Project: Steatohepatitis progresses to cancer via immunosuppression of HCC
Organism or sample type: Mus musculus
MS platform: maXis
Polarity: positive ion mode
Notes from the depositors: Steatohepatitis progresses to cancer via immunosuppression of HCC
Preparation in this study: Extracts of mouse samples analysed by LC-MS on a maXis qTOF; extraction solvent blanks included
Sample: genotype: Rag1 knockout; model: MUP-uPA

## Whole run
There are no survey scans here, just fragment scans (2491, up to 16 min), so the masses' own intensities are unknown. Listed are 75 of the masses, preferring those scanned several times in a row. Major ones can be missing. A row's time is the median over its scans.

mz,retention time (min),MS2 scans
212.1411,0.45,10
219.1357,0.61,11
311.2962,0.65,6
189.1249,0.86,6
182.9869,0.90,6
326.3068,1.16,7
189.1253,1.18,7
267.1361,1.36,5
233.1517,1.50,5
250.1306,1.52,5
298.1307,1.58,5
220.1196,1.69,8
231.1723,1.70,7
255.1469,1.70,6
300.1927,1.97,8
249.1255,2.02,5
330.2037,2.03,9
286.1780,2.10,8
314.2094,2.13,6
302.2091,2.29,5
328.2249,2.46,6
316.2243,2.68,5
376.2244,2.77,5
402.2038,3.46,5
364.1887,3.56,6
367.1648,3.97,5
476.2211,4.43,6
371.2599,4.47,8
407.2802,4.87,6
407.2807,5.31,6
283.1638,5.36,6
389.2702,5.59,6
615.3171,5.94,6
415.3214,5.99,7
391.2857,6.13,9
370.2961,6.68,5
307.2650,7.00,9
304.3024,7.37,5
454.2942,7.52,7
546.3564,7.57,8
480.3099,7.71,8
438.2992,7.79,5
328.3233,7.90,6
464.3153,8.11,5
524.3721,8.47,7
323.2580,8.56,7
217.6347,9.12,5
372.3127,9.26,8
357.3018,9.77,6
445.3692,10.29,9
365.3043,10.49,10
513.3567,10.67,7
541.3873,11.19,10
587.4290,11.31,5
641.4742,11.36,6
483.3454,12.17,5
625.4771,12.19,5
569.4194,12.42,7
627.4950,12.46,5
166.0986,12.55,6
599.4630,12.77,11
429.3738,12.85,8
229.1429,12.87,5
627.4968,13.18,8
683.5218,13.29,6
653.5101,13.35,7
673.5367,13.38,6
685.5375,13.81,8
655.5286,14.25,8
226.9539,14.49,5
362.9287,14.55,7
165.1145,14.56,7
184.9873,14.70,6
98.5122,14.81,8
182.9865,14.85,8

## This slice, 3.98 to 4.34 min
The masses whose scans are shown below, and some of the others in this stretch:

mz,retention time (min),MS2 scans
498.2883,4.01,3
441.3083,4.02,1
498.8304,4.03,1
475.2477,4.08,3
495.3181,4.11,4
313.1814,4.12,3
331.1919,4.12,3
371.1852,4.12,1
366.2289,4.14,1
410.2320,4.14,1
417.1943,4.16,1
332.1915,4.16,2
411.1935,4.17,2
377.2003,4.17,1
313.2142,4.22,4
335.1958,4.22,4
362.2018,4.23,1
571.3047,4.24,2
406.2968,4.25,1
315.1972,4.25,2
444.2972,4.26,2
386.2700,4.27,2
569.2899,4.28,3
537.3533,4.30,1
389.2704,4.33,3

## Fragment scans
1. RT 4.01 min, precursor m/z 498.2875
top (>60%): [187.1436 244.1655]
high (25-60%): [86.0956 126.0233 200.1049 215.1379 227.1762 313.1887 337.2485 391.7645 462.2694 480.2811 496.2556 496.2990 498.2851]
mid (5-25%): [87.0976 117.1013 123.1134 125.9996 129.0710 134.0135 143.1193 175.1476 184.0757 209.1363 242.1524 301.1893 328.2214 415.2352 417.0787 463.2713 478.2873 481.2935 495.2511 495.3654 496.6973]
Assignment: Likely formula C26H43NO6S ([M+H]+, ion C26H44NO6S+). A better scan would help confirm this. Estimated probability 0.71.
Peaks: 498.2851 = precursor | 480.2811 = C26H42NO5S+ (H2O lost) | 462.2694 = C26H40NO4S+ (2 H2O lost) | 415.2352 = C25H35O3S+ | 209.1363 = C13H21S+ | 184.0757 = C12H10NO+ | 175.1476 = C13H19+ | 129.0710 = C10H9+ | 126.0233 = C2H8NO3S+ | 86.0956 = C5H12N+

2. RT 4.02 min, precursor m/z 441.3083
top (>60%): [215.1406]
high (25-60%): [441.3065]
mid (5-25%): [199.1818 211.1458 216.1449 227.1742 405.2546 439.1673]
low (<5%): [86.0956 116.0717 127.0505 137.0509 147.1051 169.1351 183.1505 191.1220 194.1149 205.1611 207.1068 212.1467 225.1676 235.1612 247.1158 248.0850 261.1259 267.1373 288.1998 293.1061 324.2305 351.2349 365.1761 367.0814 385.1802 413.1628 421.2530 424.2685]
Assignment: Likely formula C22H40N4O5 ([M+H]+, ion C22H41N4O5+). Estimated probability 0.94. Likely class: Polypeptides.
Ranked candidates for C22H40N4O5 [M+H]+: CC(C)CC(N)C(=O)NC(CC(C)C)C(=O)N1CCCC1C(=O)NC(C(=O)O)C(C)C (in silico): 5% | CCC(C)C(NC(=O)C(N)CC(C)C)C(=O)N1CCCC1C(=O)NC(C(=O)O)C(C)C (in silico): 3% | CCC(C)C(N)C(=O)NC(CC(C)C)C(=O)N1CCCC1C(=O)NC(C(=O)O)C(C)C (in silico): 3% | not listed: 89%
Peaks: 441.3065 = precursor | 227.1742 = C12H23N2O2+ | 215.1406 = C10H19N2O3+ | 211.1458 = C11H19N2O2+ | 199.1818 = C11H23N2O+ | 116.0717 = C5H10NO2+ | 86.0956 = C5H12N+

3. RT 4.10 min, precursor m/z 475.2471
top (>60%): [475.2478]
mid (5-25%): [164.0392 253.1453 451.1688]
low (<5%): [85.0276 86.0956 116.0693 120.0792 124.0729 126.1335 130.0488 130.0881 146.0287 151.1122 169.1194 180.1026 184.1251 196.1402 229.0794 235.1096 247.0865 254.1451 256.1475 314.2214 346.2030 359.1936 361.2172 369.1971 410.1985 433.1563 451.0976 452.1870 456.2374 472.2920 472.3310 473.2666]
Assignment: Neutral losses: C5H7NO3 to 346.2030. Fragments with one fitting formula: 86.0956 C5H12N+.

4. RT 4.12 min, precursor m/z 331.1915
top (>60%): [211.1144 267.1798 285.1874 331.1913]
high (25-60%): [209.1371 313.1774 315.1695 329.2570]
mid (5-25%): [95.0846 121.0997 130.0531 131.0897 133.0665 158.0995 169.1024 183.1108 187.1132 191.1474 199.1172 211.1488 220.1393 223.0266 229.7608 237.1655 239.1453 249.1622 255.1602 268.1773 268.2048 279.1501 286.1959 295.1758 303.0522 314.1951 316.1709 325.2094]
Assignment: Likely formula C20H26O4 ([M+H]+, ion C20H27O4+).

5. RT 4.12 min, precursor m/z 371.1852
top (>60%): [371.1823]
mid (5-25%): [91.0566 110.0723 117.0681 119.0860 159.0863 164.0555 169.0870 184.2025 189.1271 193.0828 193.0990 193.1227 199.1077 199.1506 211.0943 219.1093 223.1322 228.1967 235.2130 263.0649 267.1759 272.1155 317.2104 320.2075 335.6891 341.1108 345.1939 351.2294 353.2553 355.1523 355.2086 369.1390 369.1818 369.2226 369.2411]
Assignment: Ion formula probably C20H28NaO5+. A better scan would help confirm this.

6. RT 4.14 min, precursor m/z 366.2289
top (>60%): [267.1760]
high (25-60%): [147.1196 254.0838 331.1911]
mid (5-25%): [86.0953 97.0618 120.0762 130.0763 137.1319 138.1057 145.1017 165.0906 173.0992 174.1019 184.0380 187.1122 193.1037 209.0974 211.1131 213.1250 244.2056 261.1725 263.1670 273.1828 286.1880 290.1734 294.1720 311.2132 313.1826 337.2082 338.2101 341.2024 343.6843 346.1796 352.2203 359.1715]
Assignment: Ion formula probably C20H32NO5+. Estimated probability 0.80.
Peaks: 331.1911 = C20H27O4+ (H2O + NH3 lost) | 313.1826 = C20H25O3+ (2 H2O + NH3 lost) | 294.1720 = C16H24NO4+ (C4H8O lost) | 290.1734 = C17H24NO3+ (C3H8O2 lost) | 267.1760 = C19H23O+ | 263.1670 = C16H23O3+ | 261.1725 = C13H25O5+ | 244.2056 = C17H26N+ | 193.1037 = C15H13+ | 187.1122 = C13H15O+ | 165.0906 = C10H13O2+ | 145.1017 = C11H13+ | 137.1319 = C10H17+ | 86.0953 = C5H12N+

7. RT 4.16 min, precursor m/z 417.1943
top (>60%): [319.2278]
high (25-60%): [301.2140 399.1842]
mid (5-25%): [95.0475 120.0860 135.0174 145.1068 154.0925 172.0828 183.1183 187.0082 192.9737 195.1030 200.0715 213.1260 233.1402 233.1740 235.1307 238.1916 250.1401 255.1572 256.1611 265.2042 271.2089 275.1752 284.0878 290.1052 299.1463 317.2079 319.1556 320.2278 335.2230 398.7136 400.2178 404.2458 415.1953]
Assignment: Neutral losses: H2O to 399.1842.

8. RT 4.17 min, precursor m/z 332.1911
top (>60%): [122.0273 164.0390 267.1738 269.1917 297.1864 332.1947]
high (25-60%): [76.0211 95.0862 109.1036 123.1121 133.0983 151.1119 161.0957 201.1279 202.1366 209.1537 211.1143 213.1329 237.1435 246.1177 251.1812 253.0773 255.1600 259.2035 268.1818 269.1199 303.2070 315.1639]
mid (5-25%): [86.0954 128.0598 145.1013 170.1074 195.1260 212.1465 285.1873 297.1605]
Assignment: Ion formula probably C16H30NO4S+. A better scan would help confirm this. Estimated probability 0.78.
Peaks: 332.1947 = precursor | 315.1639 = C16H27O4S+ (NH3 lost) | 269.1199 = C14H21O3S+ | 255.1600 = C14H23O4+ (C2H7NS lost) | 246.1177 = C11H20NO3S+ (C5H10O lost) | 213.1329 = C12H21OS+ | 211.1143 = C12H19OS+ | 209.1537 = C13H21O2+ | 201.1279 = C14H17O+ | 164.0390 = C5H10NO3S+ | 161.0957 = C11H13O+ | 151.1119 = C10H15O+ | 145.1013 = C11H13+ | 109.1036 = C8H13+ | 95.0862 = C7H11+

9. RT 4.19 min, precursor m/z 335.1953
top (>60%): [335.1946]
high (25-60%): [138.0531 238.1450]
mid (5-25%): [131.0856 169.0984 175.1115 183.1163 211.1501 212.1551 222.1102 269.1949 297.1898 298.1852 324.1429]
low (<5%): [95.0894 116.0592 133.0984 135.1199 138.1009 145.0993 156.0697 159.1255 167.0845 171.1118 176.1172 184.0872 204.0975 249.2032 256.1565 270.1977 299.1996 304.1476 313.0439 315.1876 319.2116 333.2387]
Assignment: Likely formula C16H28N2O4 ([M+Na]+, ion C16H28N2NaO4+). Another ion of the same compound would help confirm this. Estimated probability 0.93.
Peaks: 335.1946 = precursor | 299.1996 = C15H27N2O4+ (CHNa lost) | 256.1565 = C13H22NO4+ (C3H6NNa lost) | 222.1102 = C10H17NNaO3+ | 138.0531 = C5H9NNaO2+

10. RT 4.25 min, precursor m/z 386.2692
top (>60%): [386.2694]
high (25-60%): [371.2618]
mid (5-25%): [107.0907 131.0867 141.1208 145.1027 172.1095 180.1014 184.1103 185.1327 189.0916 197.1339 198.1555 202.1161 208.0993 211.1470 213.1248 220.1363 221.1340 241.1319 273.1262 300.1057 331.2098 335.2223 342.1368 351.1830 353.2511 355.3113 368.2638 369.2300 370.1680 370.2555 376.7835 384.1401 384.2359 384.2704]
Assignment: Ion formula probably C24H36NO3+.

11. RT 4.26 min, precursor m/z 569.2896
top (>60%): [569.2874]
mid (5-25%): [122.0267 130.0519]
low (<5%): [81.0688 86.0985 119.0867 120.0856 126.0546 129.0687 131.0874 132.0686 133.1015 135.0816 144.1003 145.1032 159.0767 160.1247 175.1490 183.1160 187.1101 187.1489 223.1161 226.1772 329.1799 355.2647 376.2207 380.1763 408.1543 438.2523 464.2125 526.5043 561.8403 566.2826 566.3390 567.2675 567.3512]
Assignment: Tentatively leukotriene F4, CCCCCC=CCC=CC=CC=CC(SCC(NC(=O)CCC(N)C(=O)O)C(=O)O)C(O)CCCC(=O)O or a related isomer (C28H44N2O8S, [M+H]+). Estimated probability 0.68.
Peaks: 569.2874 = precursor | 464.2125 = C24H34NO6S+ | 223.1161 = C13H19OS+ | 187.1489 = C14H19+ | 187.1101 = C8H15N2O3+ | 183.1160 = C14H15+ | 175.1490 = C13H19+ | 159.0767 = C6H11N2O3+ | 145.1032 = C11H13+ | 135.0816 = C9H11O+ | 133.1015 = C10H13+ | 131.0874 = C10H11+ | 130.0519 = C5H8NO3+ | 129.0687 = C10H9+ | 126.0546 = C6H8NO2+ | 122.0267 = C3H8NO2S+ | 120.0856 = C5H14NS+ | 119.0867 = C9H11+ | 86.0985 = C5H12N+ | 81.0688 = C6H9+

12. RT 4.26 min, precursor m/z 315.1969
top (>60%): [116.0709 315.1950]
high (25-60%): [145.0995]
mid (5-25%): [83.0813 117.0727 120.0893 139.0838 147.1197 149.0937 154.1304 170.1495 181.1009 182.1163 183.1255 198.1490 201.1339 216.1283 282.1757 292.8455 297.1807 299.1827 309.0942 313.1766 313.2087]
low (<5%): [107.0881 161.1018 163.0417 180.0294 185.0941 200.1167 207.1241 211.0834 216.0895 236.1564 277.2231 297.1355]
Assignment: Ion formula probably C20H27O3+. A better scan would help confirm this. Much of the strong signal is not assigned to this ion.

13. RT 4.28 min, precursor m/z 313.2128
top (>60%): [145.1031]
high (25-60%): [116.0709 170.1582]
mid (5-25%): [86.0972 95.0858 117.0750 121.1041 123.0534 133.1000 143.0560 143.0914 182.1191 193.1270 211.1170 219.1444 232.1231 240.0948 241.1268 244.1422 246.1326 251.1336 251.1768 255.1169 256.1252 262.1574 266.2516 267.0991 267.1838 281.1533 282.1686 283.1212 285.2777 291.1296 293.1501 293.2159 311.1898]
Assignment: Comes out with scan 9, and together they fit one molecule, C16H28N2O4, as [M+Na]+ there and [M+H]+ here. The ion is then C16H29N2O4+.

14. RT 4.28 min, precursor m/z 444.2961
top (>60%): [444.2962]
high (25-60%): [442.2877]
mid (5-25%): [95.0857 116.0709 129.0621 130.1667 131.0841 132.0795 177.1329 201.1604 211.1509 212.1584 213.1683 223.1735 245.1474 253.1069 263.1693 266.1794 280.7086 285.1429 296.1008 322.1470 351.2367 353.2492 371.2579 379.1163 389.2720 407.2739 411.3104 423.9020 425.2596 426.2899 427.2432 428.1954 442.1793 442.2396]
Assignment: Neutral losses: H2O to 426.2899. Fragments with one fitting formula: 116.0709 C5H10NO2+.

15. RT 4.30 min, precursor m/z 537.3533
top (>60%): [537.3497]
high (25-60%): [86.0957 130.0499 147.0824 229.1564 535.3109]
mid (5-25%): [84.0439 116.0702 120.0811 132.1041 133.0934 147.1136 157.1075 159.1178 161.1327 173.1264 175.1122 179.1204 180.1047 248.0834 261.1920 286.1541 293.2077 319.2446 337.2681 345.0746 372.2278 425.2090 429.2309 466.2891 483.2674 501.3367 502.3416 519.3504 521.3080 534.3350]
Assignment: Ion formula probably C29H49N2O7+. Estimated probability 0.53. Likely class: Steroids and steroid derivatives.
Peaks: 537.3497 = precursor | 519.3504 = C29H47N2O6+ (H2O lost) | 501.3367 = C29H45N2O5+ (2 H2O lost) | 337.2681 = C16H37N2O5+ | 293.2077 = C13H29N2O5+ | 229.1564 = C11H21N2O3+ | 180.1047 = C10H14NO2+ | 179.1204 = C10H15N2O+ | 175.1122 = C12H15O+ | 161.1327 = C12H17+ | 159.1178 = C12H15+ | 147.1136 = C6H15N2O2+ | 147.0824 = C10H11O+ | 132.1041 = C6H14NO2+ | 130.0499 = C5H8NO3+ | 120.0811 = C8H10N+ | 116.0702 = C5H10NO2+ | 86.0957 = C5H12N+ | 84.0439 = C4H6NO+

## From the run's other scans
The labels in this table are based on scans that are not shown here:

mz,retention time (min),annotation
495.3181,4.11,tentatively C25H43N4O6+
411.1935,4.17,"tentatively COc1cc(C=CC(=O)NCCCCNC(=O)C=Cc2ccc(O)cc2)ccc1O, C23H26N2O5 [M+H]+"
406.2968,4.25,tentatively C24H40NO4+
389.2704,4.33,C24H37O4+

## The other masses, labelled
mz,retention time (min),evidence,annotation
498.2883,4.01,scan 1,probably C26H43NO6S [M+H]+
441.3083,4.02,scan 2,probably C22H40N4O5 [M+H]+
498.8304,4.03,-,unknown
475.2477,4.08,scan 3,unknown
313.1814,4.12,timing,probably [M+H-H2O]+ of the molecule that gives 331.1919 (C20H26O4)
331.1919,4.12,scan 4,probably C20H26O4 [M+H]+
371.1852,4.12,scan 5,tentatively C20H28NaO5+
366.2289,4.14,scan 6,tentatively C20H32NO5+
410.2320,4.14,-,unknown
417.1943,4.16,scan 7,unknown
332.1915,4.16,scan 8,tentatively C16H30NO4S+
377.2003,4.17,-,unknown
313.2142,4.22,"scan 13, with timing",probably [M+H]+ of the molecule that gives 335.1958 (C16H28N2O4)
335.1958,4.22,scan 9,probably C16H28N2O4 [M+Na]+
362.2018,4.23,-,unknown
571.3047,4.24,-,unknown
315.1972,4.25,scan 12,tentatively C20H27O3+ (the spectrum may be mixed)
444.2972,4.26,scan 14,unknown
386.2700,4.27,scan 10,tentatively C24H36NO3+
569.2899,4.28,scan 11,"tentatively leukotriene F4 or an isomer, C28H44N2O8S [M+H]+"
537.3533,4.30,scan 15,tentatively C29H49N2O7+

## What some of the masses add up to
- At 4.12 min, 2 masses probably come from one molecule, C20H26O4: 331.1919 [M+H]+ and 313.1814 [M+H-H2O]+.
- At 4.22 min, 2 masses probably come from one molecule, C16H28N2O4: 335.1958 [M+Na]+ and 313.2142 [M+H]+.